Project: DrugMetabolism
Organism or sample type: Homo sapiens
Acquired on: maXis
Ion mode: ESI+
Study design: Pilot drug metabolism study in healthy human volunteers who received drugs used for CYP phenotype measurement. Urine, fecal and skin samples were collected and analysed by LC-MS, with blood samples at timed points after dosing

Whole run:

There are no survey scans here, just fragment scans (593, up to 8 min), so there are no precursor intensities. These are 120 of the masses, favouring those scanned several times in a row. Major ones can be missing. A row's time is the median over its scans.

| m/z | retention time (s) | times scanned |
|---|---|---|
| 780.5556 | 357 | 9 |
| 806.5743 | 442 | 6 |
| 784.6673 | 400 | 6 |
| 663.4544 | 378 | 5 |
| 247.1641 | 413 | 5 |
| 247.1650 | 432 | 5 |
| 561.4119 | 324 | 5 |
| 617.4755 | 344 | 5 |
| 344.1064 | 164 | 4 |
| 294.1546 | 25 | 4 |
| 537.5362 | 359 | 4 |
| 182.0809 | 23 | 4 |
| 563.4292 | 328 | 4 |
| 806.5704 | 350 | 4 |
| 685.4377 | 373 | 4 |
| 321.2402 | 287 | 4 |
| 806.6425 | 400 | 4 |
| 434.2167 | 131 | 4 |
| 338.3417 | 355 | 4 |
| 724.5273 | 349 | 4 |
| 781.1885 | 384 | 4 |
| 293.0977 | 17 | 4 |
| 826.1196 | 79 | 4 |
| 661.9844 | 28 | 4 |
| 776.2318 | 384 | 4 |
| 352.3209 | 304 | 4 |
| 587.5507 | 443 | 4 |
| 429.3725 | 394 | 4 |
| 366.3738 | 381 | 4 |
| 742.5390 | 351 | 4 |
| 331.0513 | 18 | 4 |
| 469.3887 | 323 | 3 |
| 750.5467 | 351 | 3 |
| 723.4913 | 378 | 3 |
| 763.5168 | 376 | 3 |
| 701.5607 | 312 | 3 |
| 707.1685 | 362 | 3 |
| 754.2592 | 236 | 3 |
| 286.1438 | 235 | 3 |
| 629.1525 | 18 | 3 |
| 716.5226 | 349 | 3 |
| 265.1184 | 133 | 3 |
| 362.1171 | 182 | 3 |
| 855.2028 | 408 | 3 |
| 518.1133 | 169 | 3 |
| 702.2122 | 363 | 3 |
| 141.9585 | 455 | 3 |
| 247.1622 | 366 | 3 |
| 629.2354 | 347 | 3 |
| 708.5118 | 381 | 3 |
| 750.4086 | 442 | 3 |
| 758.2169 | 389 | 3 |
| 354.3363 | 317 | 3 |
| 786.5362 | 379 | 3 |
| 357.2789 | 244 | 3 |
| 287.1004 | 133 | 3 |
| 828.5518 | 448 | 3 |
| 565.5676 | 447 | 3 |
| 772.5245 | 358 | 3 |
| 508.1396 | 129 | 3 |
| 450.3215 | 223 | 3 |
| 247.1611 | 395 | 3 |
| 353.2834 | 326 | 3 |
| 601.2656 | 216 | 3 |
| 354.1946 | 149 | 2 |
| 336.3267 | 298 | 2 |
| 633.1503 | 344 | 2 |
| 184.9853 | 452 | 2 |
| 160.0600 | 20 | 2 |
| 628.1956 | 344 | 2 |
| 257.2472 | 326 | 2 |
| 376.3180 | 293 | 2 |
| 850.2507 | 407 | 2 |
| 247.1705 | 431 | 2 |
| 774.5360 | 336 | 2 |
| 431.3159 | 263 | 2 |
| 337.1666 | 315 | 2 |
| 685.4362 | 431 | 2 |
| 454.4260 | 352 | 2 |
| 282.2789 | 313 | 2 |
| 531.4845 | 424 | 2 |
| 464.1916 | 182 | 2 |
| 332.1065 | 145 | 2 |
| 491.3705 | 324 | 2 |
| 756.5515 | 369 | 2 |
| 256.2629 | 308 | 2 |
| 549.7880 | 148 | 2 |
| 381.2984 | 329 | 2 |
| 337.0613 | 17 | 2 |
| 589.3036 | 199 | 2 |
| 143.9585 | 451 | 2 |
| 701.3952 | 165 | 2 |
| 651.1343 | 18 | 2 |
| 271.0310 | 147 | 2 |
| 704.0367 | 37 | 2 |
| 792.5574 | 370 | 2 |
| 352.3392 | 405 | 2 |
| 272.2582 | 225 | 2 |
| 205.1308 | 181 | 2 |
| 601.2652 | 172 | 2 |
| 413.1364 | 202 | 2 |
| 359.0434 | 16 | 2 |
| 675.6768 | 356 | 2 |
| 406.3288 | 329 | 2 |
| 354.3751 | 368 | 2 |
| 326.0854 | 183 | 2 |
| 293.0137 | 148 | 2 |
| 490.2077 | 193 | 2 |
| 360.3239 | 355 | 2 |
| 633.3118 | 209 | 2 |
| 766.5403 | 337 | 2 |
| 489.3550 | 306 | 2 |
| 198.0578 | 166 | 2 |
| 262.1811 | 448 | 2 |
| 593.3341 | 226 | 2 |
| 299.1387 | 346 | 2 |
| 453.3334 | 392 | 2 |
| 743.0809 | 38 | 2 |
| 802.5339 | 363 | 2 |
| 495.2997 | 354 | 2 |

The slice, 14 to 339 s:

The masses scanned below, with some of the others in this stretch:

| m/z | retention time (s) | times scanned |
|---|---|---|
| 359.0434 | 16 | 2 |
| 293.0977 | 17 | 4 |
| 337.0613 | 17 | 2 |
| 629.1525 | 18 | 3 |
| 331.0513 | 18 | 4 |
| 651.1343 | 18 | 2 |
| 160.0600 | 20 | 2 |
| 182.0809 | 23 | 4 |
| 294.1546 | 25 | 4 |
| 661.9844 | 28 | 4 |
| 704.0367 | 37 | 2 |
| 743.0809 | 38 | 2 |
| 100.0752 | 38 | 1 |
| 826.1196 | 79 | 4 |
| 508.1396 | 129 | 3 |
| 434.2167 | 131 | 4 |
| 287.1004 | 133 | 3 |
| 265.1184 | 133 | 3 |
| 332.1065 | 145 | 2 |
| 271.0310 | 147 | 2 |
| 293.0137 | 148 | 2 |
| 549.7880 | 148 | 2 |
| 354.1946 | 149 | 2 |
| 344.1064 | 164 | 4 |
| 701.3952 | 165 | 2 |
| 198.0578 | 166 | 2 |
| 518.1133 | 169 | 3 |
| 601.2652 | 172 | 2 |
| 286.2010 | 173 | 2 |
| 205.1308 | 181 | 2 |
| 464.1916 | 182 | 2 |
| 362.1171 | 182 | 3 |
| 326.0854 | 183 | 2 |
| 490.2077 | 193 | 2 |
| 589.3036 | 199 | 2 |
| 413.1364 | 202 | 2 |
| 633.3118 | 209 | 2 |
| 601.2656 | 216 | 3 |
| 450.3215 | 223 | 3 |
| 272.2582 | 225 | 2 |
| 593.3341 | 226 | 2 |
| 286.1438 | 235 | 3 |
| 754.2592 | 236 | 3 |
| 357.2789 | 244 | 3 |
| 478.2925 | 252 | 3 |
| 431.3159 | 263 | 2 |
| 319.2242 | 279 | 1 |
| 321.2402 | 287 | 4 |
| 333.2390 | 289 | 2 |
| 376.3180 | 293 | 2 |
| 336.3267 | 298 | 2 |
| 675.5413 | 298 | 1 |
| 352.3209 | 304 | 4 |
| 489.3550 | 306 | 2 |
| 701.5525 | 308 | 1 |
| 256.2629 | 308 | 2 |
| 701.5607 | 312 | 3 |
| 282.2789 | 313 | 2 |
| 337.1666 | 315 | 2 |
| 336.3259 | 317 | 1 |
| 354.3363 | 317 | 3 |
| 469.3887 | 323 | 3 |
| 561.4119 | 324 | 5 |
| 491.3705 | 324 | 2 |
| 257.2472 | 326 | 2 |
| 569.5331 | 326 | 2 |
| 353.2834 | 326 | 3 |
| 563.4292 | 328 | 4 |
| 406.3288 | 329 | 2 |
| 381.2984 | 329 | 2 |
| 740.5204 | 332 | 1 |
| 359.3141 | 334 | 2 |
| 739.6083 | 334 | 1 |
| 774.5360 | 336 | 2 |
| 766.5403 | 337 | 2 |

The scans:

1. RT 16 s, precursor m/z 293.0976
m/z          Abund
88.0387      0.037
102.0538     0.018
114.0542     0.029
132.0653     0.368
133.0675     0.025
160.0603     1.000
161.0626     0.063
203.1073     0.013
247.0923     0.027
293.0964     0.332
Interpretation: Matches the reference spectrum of EDTA. Formula C10H16N2O8, ion [M+H]+, structure O=C(O)CN(CCN(CC(=O)O)CC(=O)O)CC(=O)O.
Annotated peaks:
  88.0387 C3H6NO2+
  102.0538 C4H8NO2+
  114.0542 C5H8NO2+
  132.0653 C5H10NO3+
  160.0603 C6H10NO4+
  247.0923 C9H15N2O6+ loss of CH2O2
  293.0964 precursor

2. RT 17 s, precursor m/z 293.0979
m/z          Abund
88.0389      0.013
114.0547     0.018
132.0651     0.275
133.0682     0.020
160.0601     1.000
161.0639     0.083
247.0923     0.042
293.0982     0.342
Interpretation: Neutral formula C10H16N2O8 ([M+H]+); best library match EDTA, SMILES O=C(O)CN(CCN(CC(=O)O)CC(=O)O)CC(=O)O.
Annotated peaks:
  88.0389 C3H6NO2+
  114.0547 C5H8NO2+
  132.0651 C5H10NO3+
  160.0601 C6H10NO4+
  247.0923 C9H15N2O6+ loss of CH2O2
  293.0982 precursor

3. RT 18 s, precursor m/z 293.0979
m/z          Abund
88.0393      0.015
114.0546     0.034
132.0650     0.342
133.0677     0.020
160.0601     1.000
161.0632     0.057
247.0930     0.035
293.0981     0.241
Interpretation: Neutral formula C10H16N2O8 ([M+H]+); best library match EDTA, SMILES O=C(O)CN(CCN(CC(=O)O)CC(=O)O)CC(=O)O.
Annotated peaks:
  88.0393 C3H6NO2+
  114.0546 C5H8NO2+
  132.0650 C5H10NO3+
  160.0601 C6H10NO4+
  247.0930 C9H15N2O6+ loss of CH2O2
  293.0981 precursor

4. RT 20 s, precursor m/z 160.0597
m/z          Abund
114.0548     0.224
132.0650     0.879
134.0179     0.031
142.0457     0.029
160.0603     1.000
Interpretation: Ion formula C6H10NO4+; adduct and structure open. Likely class: Carboxylic acids and derivatives. Possibly formed in the source.
Annotated peaks:
  114.0548 C5H8NO2+ loss of CH2O2
  132.0650 C5H10NO3+ loss of CO
  160.0603 precursor

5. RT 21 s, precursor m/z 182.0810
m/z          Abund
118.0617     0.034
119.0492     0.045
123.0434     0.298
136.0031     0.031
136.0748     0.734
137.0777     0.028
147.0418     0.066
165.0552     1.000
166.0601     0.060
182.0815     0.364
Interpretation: Putatively Tyrosine (C9H11NO3, [M+H]+): NC(Cc1ccc(O)cc1)C(=O)O. Belongs to Organic acids and derivatives / Carboxylic acids and derivatives.
Annotated peaks:
  119.0492 C8H7O+ loss of CH5NO2
  123.0434 C7H7O2+ loss of C2H5NO
  136.0748 C8H10NO+ loss of CH2O2
  147.0418 C9H7O2+ loss of H2O + NH3
  165.0552 C9H9O3+ loss of NH3
  182.0815 precursor

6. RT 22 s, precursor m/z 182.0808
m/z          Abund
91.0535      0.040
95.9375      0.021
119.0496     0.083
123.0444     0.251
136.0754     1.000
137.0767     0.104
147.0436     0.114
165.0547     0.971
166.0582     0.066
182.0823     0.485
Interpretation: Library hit: Tyrosine; C9H11NO3; [M+H]+; O=C(O)C(N)Cc1ccc(O)cc1. (Organic acids and derivatives > Carboxylic acids and derivatives).
Annotated peaks:
  91.0535 C7H7+ loss of C2H5NO3
  119.0496 C8H7O+ loss of CH5NO2
  123.0444 C7H7O2+ loss of C2H5NO
  136.0754 C8H10NO+ loss of CH2O2
  147.0436 C9H7O2+ loss of H2O + NH3
  165.0547 C9H9O3+ loss of NH3
  182.0823 precursor

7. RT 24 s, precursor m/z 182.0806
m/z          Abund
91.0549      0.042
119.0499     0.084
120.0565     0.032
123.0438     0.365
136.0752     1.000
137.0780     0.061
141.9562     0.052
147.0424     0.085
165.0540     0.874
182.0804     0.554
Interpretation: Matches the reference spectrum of Tyrosine. Formula C9H11NO3, ion [M+H]+, structure NC(Cc1ccc(O)cc1)C(=O)O.
Annotated peaks:
  91.0549 C7H7+ loss of C2H5NO3
  119.0499 C8H7O+ loss of CH5NO2
  123.0438 C7H7O2+ loss of C2H5NO
  136.0752 C8H10NO+ loss of CH2O2
  147.0424 C9H7O2+ loss of H2O + NH3
  165.0540 C9H9O3+ loss of NH3
  182.0804 precursor

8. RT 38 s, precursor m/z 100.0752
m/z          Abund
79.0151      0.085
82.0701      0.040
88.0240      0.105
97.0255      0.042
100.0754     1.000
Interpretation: Tentative composition C5H10NO+. Possibly formed in the source.

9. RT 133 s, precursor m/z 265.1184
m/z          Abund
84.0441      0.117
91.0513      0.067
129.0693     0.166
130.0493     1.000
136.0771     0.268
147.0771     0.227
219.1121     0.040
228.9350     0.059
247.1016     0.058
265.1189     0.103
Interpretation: Level 2: Phenylacetylglutamine | C13H16N2O4 | [M+H]+ | N=C(O)CCC(N=C(O)Cc1ccccc1)C(=O)O. Belongs to Organic acids and derivatives / Carboxylic acids and derivatives.
Annotated peaks:
  84.0441 C4H6NO+
  91.0513 C2H7N2O2+
  129.0693 C10H9+
  130.0493 C5H8NO3+
  147.0771 C5H11N2O3+
  265.1189 precursor

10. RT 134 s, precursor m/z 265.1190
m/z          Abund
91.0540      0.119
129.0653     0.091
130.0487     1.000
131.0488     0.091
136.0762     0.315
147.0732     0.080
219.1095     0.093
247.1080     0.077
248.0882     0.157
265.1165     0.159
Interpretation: Phenylacetylglutamine, C13H16N2O4, [M+H]+, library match (level 2). SMILES N=C(O)CCC(N=C(O)Cc1ccccc1)C(=O)O.
Annotated peaks:
  91.0540 C7H7+ benzyl/tropylium
  129.0653 C5H9N2O2+
  130.0487 C5H8NO3+
  136.0762 C8H10NO+
  247.1080 C13H15N2O3+ loss of H2O
  248.0882 C13H14NO4+ loss of NH3
  265.1165 precursor

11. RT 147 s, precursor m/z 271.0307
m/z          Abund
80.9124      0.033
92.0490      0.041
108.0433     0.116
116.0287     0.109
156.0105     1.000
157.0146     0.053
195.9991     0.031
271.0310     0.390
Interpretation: [M+H]+ of sulfamethizole (C9H10N4O2S2); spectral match. Cc1nnc(NS(=O)(=O)c2ccc(N)cc2)s1.
Annotated peaks:
  92.0490 C6H6N+
  108.0433 C6H6NO+
  156.0105 C6H6NO2S+
  271.0310 precursor

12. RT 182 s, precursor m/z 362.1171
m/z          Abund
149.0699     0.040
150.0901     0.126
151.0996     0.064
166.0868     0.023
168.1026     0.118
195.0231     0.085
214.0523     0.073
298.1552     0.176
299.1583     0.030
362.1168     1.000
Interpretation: C17H19N3O4S, seen as [M+H]+; assigned to Omeprazole sulfone, COc1ccc2nc(S(=O)(=O)Cc3ncc(C)c(OC)c3C)[nH]c2c1. Likely class: Benzimidazoles.
Annotated peaks:
  149.0699 C8H9N2O+
  150.0901 C9H12NO+
  166.0868 C9H12NO2+
  168.1026 C9H14NO2+
  214.0523 C9H12NO3S+
  298.1552 C17H20N3O2+ loss of O2S
  362.1168 precursor
Chance of each structure for C17H19N3O4S [M+H]+:
  Omeprazole sulfone, COc1ccc2nc(S(=O)(=O)Cc3ncc(C)c(OC)c3C)[nH]c2c1, p=0.93
  not listed, p=0.07

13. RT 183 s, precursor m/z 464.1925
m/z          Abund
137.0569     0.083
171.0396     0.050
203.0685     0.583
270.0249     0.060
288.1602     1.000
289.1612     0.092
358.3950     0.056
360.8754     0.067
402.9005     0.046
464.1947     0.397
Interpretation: C23H30NO9+; most likely C23H29NO9 as [M+H]+. No structure assigned.
Annotated peaks:
  203.0685 C12H11O3+
  270.0249 C10H8NO8+
  288.1602 C17H22NO3+
  464.1947 precursor
Chance of each structure for C23H29NO9 [M+H]+:
  COc1cc(C=CC=CC(=O)N2CCCCC2)ccc1OC1OC(C(=O)O)C(O)C(O)C1O (in silico), p=0.20
  not listed, p=0.80

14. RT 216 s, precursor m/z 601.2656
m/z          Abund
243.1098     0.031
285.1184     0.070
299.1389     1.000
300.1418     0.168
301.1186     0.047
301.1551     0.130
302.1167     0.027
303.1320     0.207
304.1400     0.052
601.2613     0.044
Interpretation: Ion formula C33H37N4O7+; adduct and structure open.
Annotated peaks:
  285.1184 C11H17N4O5+
  303.1320 C16H19N2O4+
  601.2613 precursor

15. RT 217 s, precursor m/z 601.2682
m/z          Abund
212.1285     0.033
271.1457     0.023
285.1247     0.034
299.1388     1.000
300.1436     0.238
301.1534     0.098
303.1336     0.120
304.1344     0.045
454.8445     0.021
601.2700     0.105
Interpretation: Ion formula C33H37N4O7+; adduct and structure open. Likely class: Tetrapyrroles and derivatives.
Annotated peaks:
  301.1534 C17H21N2O3+
  601.2700 precursor

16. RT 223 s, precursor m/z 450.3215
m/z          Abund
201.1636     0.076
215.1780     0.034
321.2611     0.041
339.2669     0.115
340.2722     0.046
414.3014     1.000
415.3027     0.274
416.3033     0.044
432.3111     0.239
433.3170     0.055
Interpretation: [M+H]+ of Glycoursodeoxycholic acid (C26H43NO5); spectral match. CC12CCC3C(C(O)CC4CC(O)CCC43C)C1CCC2C(C)CCC(O)=NCC(=O)O Could also be Glycohyodeoxycholic acid (CC(CCC(=O)NCC(=O)O)C1CCC2C3CC(O)C4CC(O)CCC4(C)C3CCC12C).
Annotated peaks:
  201.1636 C15H21+
  215.1780 C16H23+
  321.2611 C17H37O5+
  339.2669 C24H35O+
  414.3014 C26H40NO3+ loss of 2 H2O
  432.3111 C26H42NO4+ loss of H2O

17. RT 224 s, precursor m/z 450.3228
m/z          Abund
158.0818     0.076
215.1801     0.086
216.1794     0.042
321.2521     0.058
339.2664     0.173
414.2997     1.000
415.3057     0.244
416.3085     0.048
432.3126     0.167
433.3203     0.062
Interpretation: Level 3: C26H43NO5 | [M+H]+ | Glycoursodeoxycholic acid or isomer | CC(CCC(O)=NCC(=O)O)C1CCC2C3C(O)CC4CC(O)CCC4(C)C3CCC12C Alternative with the same formula: Glycohyodeoxycholic acid (CC(CCC(=O)NCC(=O)O)C1CCC2C3CC(O)C4CC(O)CCC4(C)C3CCC12C). Belongs to Lipids and lipid-like molecules > Steroids and steroid derivatives.
Annotated peaks:
  158.0818 C7H12NO3+
  215.1801 C16H23+
  339.2664 C24H35O+
  414.2997 C26H40NO3+ loss of 2 H2O
  432.3126 C26H42NO4+ loss of H2O

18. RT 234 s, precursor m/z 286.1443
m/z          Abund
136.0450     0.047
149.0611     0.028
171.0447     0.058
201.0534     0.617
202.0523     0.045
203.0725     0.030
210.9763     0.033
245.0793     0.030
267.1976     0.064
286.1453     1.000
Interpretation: Ion formula C17H20NO3+; adduct and structure open. Likely class: Benzodioxoles.
Annotated peaks:
  171.0447 C11H7O2+
  201.0534 C12H9O3+ loss of C5H11N
  286.1453 precursor

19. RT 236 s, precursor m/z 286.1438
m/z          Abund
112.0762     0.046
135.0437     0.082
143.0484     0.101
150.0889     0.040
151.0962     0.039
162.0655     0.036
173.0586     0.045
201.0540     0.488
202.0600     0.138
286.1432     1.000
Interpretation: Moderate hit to Piperine, O=C(C=CC=Cc1ccc2c(c1)OCO2)N1CCCCC1; C17H19NO3 as [M+H]+. The formula is firmer than the structure. Class: Alkaloids and derivatives.
Annotated peaks:
  112.0762 C6H10NO+
  135.0437 C8H7O2+
  143.0484 C10H7O+
  173.0586 C11H9O2+
  201.0540 C12H9O3+ loss of C5H11N
  286.1432 precursor

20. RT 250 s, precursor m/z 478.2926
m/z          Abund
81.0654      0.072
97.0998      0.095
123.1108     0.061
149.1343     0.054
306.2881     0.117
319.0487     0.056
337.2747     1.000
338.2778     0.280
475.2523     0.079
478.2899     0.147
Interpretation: LPE 18:2, C23H44NO7P, [M+H]+; lysophosphatidylethanolamine by its class-specific fragments.
Annotated peaks:
  97.0998 C7H13+
  337.2747 C21H37O3+
  478.2899 precursor

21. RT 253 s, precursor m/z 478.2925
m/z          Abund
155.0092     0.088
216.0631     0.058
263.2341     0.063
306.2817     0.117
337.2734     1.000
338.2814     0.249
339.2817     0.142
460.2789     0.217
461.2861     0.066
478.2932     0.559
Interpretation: lysophosphatidylethanolamine; LPE 18:2; C23H44NO7P; [M+H]+.
Annotated peaks:
  155.0092 C3H8O5P+
  263.2341 C18H31O+
  337.2734 C21H37O3+
  338.2814 C17H41NO3P+
  460.2789 C23H43NO6P+ loss of H2O
  478.2932 precursor

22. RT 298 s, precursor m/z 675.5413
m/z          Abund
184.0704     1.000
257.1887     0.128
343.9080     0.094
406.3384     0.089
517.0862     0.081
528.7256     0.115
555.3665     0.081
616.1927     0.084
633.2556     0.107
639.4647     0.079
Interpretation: Fragments are those of a sphingomyelin. Mass fits SM 32:1;O2, C37H75N2O6P, as [M+H]+.
Annotated peaks:
  257.1887 C18H25O+

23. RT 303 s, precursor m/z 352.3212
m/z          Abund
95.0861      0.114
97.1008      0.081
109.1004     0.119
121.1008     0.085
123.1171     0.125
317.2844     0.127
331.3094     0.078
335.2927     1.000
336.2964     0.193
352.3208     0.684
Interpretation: Tentative composition C22H42NO2+.
Annotated peaks:
  95.0861 C7H11+
  97.1008 C7H13+
  109.1004 C8H13+
  121.1008 C9H13+
  123.1171 C9H15+
  317.2844 C22H37O+ loss of H2O + NH3
  335.2927 C22H39O2+ loss of NH3
  352.3208 precursor

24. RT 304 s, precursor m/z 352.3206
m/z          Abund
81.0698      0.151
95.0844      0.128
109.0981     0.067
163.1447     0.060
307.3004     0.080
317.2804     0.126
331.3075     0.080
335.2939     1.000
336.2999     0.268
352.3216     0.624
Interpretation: Tentative composition C22H42NO2+.
Annotated peaks:
  81.0698 C6H9+
  95.0844 C7H11+
  307.3004 C21H39O+ loss of CH3NO
  317.2804 C22H37O+ loss of H2O + NH3
  335.2939 C22H39O2+ loss of NH3
  352.3216 precursor

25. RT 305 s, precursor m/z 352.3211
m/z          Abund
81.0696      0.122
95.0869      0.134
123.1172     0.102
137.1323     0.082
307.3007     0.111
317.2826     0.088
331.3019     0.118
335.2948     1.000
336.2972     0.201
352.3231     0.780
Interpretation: Ion formula C22H42NO2+; adduct and structure open.
Annotated peaks:
  81.0696 C6H9+
  123.1172 C9H15+
  137.1323 C10H17+
  307.3007 C21H39O+ loss of CH3NO
  317.2826 C22H37O+ loss of H2O + NH3
  335.2948 C22H39O2+ loss of NH3
  352.3231 precursor

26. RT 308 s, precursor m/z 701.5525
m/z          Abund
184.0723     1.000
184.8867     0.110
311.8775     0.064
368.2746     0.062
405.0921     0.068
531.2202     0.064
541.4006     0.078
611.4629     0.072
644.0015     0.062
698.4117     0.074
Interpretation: Probably SM 34:2;O2, C39H77N2O6P, as [M+H]+. A better scan would help confirm this.
Annotated peaks:
  184.0723 C5H15NO4P+
  541.4006 C31H58O5P+

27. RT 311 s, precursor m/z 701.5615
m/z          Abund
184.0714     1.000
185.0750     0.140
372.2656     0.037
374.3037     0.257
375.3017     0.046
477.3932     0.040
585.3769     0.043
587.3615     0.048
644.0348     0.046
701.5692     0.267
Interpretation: [M+H]+ of SM 34:2;O2, C39H77N2O6P (rule-based lipid annotation). Sum composition; the individual chains are not resolved.
Annotated peaks:
  184.0714 C5H15NO4P+
  374.3037 C24H40NO2+

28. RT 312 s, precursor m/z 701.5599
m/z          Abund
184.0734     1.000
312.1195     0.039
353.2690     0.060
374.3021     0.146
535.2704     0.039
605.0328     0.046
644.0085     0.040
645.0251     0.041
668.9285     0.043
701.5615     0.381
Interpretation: sphingomyelin; SM 34:2;O2; C39H77N2O6P; [M+H]+.
Annotated peaks:
  374.3021 C24H40NO2+
  701.5615 precursor

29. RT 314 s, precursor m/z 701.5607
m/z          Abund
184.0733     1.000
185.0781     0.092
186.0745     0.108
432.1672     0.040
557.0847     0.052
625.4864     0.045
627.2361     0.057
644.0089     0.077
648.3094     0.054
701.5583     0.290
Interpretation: sphingomyelin; SM 34:2;O2; C39H77N2O6P; [M+H]+.
Annotated peaks:
  625.4864 C37H70O5P+ loss of C2H8N2O
  701.5583 precursor

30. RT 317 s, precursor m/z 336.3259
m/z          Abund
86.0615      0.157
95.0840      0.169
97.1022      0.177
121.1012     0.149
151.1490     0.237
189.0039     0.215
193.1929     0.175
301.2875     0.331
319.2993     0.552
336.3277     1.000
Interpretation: Tentative composition C22H42NO+.
Annotated peaks:
  95.0840 C7H11+
  97.1022 C7H13+
  121.1012 C9H13+
  151.1490 C11H19+
  193.1929 C14H25+
  301.2875 C22H37+ loss of H2O + NH3
  319.2993 C22H39O+ loss of NH3
  336.3277 precursor

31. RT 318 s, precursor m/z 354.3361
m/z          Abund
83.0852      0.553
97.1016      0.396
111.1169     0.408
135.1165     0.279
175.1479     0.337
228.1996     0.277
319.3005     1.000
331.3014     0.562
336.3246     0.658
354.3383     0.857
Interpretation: Ion formula C22H44NO2+; adduct and structure open.
Annotated peaks:
  83.0852 C6H11+
  97.1016 C7H13+
  111.1169 C8H15+
  135.1165 C10H15+
  175.1479 C13H19+
  319.3005 C22H39O+ loss of H2O + NH3
  336.3246 C22H42NO+ loss of H2O
  354.3383 precursor

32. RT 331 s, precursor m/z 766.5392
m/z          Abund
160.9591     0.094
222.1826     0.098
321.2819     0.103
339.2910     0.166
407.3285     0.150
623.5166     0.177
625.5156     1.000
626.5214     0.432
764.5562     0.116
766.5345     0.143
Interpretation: Ion formula C43H77NO8P+; adduct and structure open. Likely class: Glycerophospholipids.
Annotated peaks:
  222.1826 C14H24NO+
  625.5156 C41H69O4+
  766.5345 precursor

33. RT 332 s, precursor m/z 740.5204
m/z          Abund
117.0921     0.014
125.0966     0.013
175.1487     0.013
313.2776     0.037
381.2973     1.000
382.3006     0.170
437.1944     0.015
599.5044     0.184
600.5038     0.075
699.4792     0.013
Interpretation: Tentative composition C41H75NO8P+. A better scan would help confirm this.
Annotated peaks:
  381.2973 C23H41O4+
  599.5044 C39H67O4+
  600.5038 C35H71NO4P+

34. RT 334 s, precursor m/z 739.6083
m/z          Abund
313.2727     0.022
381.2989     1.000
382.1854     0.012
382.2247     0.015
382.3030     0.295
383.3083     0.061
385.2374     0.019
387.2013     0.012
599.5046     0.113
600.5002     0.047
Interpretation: Ion formula C42H84NaO8+; adduct and structure open.

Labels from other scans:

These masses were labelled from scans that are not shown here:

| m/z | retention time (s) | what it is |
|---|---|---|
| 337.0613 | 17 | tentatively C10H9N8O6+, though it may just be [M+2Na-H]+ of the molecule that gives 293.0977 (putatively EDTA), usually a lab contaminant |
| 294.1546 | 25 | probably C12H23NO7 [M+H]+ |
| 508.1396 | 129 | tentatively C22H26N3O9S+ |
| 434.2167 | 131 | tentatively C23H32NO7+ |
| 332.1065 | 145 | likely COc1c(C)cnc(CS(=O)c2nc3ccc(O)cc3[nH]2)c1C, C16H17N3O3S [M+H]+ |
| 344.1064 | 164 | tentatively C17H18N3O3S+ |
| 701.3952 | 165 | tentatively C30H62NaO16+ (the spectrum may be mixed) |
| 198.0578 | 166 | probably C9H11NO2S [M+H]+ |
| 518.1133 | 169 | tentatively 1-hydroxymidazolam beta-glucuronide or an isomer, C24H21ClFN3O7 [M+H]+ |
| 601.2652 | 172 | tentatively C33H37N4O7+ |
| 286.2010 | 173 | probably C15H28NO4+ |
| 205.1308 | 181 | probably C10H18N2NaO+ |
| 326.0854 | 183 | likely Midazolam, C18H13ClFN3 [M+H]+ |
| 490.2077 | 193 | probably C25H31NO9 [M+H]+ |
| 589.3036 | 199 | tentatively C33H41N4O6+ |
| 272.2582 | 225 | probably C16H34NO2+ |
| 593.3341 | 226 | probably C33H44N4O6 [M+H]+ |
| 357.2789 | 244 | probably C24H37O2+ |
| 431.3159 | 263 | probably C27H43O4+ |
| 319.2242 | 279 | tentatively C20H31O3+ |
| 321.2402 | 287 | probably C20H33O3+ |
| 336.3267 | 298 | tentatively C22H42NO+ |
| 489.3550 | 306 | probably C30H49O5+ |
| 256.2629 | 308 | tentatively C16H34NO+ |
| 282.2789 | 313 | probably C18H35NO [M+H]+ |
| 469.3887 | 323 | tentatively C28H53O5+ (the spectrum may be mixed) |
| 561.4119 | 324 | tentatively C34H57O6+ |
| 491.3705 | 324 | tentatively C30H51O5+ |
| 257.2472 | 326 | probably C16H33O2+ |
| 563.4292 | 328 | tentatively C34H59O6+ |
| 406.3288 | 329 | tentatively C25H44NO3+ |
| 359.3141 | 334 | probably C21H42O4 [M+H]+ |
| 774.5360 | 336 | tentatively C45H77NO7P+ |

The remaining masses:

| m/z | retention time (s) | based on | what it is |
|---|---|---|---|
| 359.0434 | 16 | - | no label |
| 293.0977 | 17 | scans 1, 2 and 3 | putatively EDTA, C10H16N2O8 [M+H]+, usually a lab contaminant |
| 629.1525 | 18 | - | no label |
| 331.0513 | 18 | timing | probably [M+K]+ of the molecule that gives 293.0977 (putatively EDTA), usually a lab contaminant |
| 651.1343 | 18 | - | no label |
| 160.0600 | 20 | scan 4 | C6H10NO4+ |
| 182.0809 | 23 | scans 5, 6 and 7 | putatively Tyrosine, C9H11NO3 [M+H]+ |
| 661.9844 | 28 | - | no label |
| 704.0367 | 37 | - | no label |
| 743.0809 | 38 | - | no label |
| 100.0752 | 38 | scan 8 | tentatively C5H10NO+ |
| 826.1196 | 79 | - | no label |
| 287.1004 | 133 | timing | probably [M+Na]+ of the molecule that gives 265.1184 (putatively Phenylacetylglutamine) |
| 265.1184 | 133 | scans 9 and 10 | putatively Phenylacetylglutamine, C13H16N2O4 [M+H]+ |
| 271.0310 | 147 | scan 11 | putatively sulfamethizole, C9H10N4O2S2 [M+H]+, often an added standard |
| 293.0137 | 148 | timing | probably [M+Na]+ of the molecule that gives 271.0310 (putatively sulfamethizole), often an added standard |
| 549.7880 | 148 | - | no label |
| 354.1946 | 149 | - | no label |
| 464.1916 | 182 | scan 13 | probably C23H29NO9 [M+H]+ |
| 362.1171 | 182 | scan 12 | Omeprazole sulfone, C17H19N3O4S [M+H]+ |
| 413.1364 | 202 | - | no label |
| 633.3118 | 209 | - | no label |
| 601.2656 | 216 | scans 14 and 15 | C33H37N4O7+ |
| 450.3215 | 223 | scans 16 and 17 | putatively Glycoursodeoxycholic acid or an isomer, C26H43NO5 [M+H]+ |
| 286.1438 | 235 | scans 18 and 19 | tentatively Piperine or an isomer, C17H19NO3 [M+H]+ |
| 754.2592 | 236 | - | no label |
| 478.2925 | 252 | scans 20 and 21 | LPE 18:2, C23H44NO7P [M+H]+ |
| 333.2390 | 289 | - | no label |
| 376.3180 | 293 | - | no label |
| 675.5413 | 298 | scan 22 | SM 32:1;O2, C37H75N2O6P [M+H]+ |
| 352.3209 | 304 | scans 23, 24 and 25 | tentatively C22H42NO2+ |
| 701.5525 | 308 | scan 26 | likely SM 34:2;O2, C39H77N2O6P [M+H]+ |
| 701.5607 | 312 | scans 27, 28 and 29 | SM 34:2;O2, C39H77N2O6P [M+H]+ |
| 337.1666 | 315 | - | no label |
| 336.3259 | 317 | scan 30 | tentatively C22H42NO+ |
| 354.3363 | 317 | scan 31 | C22H44NO2+ |
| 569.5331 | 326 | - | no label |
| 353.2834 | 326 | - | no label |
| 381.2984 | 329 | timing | probably [M+Na]+ of the molecule that gives 359.3141 (C21H42O4) |
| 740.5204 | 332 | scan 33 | tentatively C41H75NO8P+ |
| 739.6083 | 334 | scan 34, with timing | probably [2M+Na]+ of the molecule that gives 359.3141 (C21H42O4) |
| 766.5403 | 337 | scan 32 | C43H77NO8P+ |

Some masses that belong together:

- At 17 s, 2 masses probably come from one molecule, putatively EDTA (C10H16N2O8), usually a lab contaminant: 293.0977 [M+H]+ and 331.0513 [M+K]+.
- At 133 s, 2 masses probably come from one molecule, putatively Phenylacetylglutamine (C13H16N2O4): 265.1184 [M+H]+ and 287.1004 [M+Na]+.
- At 147 s, 2 masses probably come from one molecule, putatively sulfamethizole (C9H10N4O2S2), often an added standard: 271.0310 [M+H]+ and 293.0137 [M+Na]+.
- At 334 s, 3 masses probably come from one molecule, C21H42O4: 359.3141 [M+H]+, 381.2984 [M+Na]+ and 739.6083 [2M+Na]+.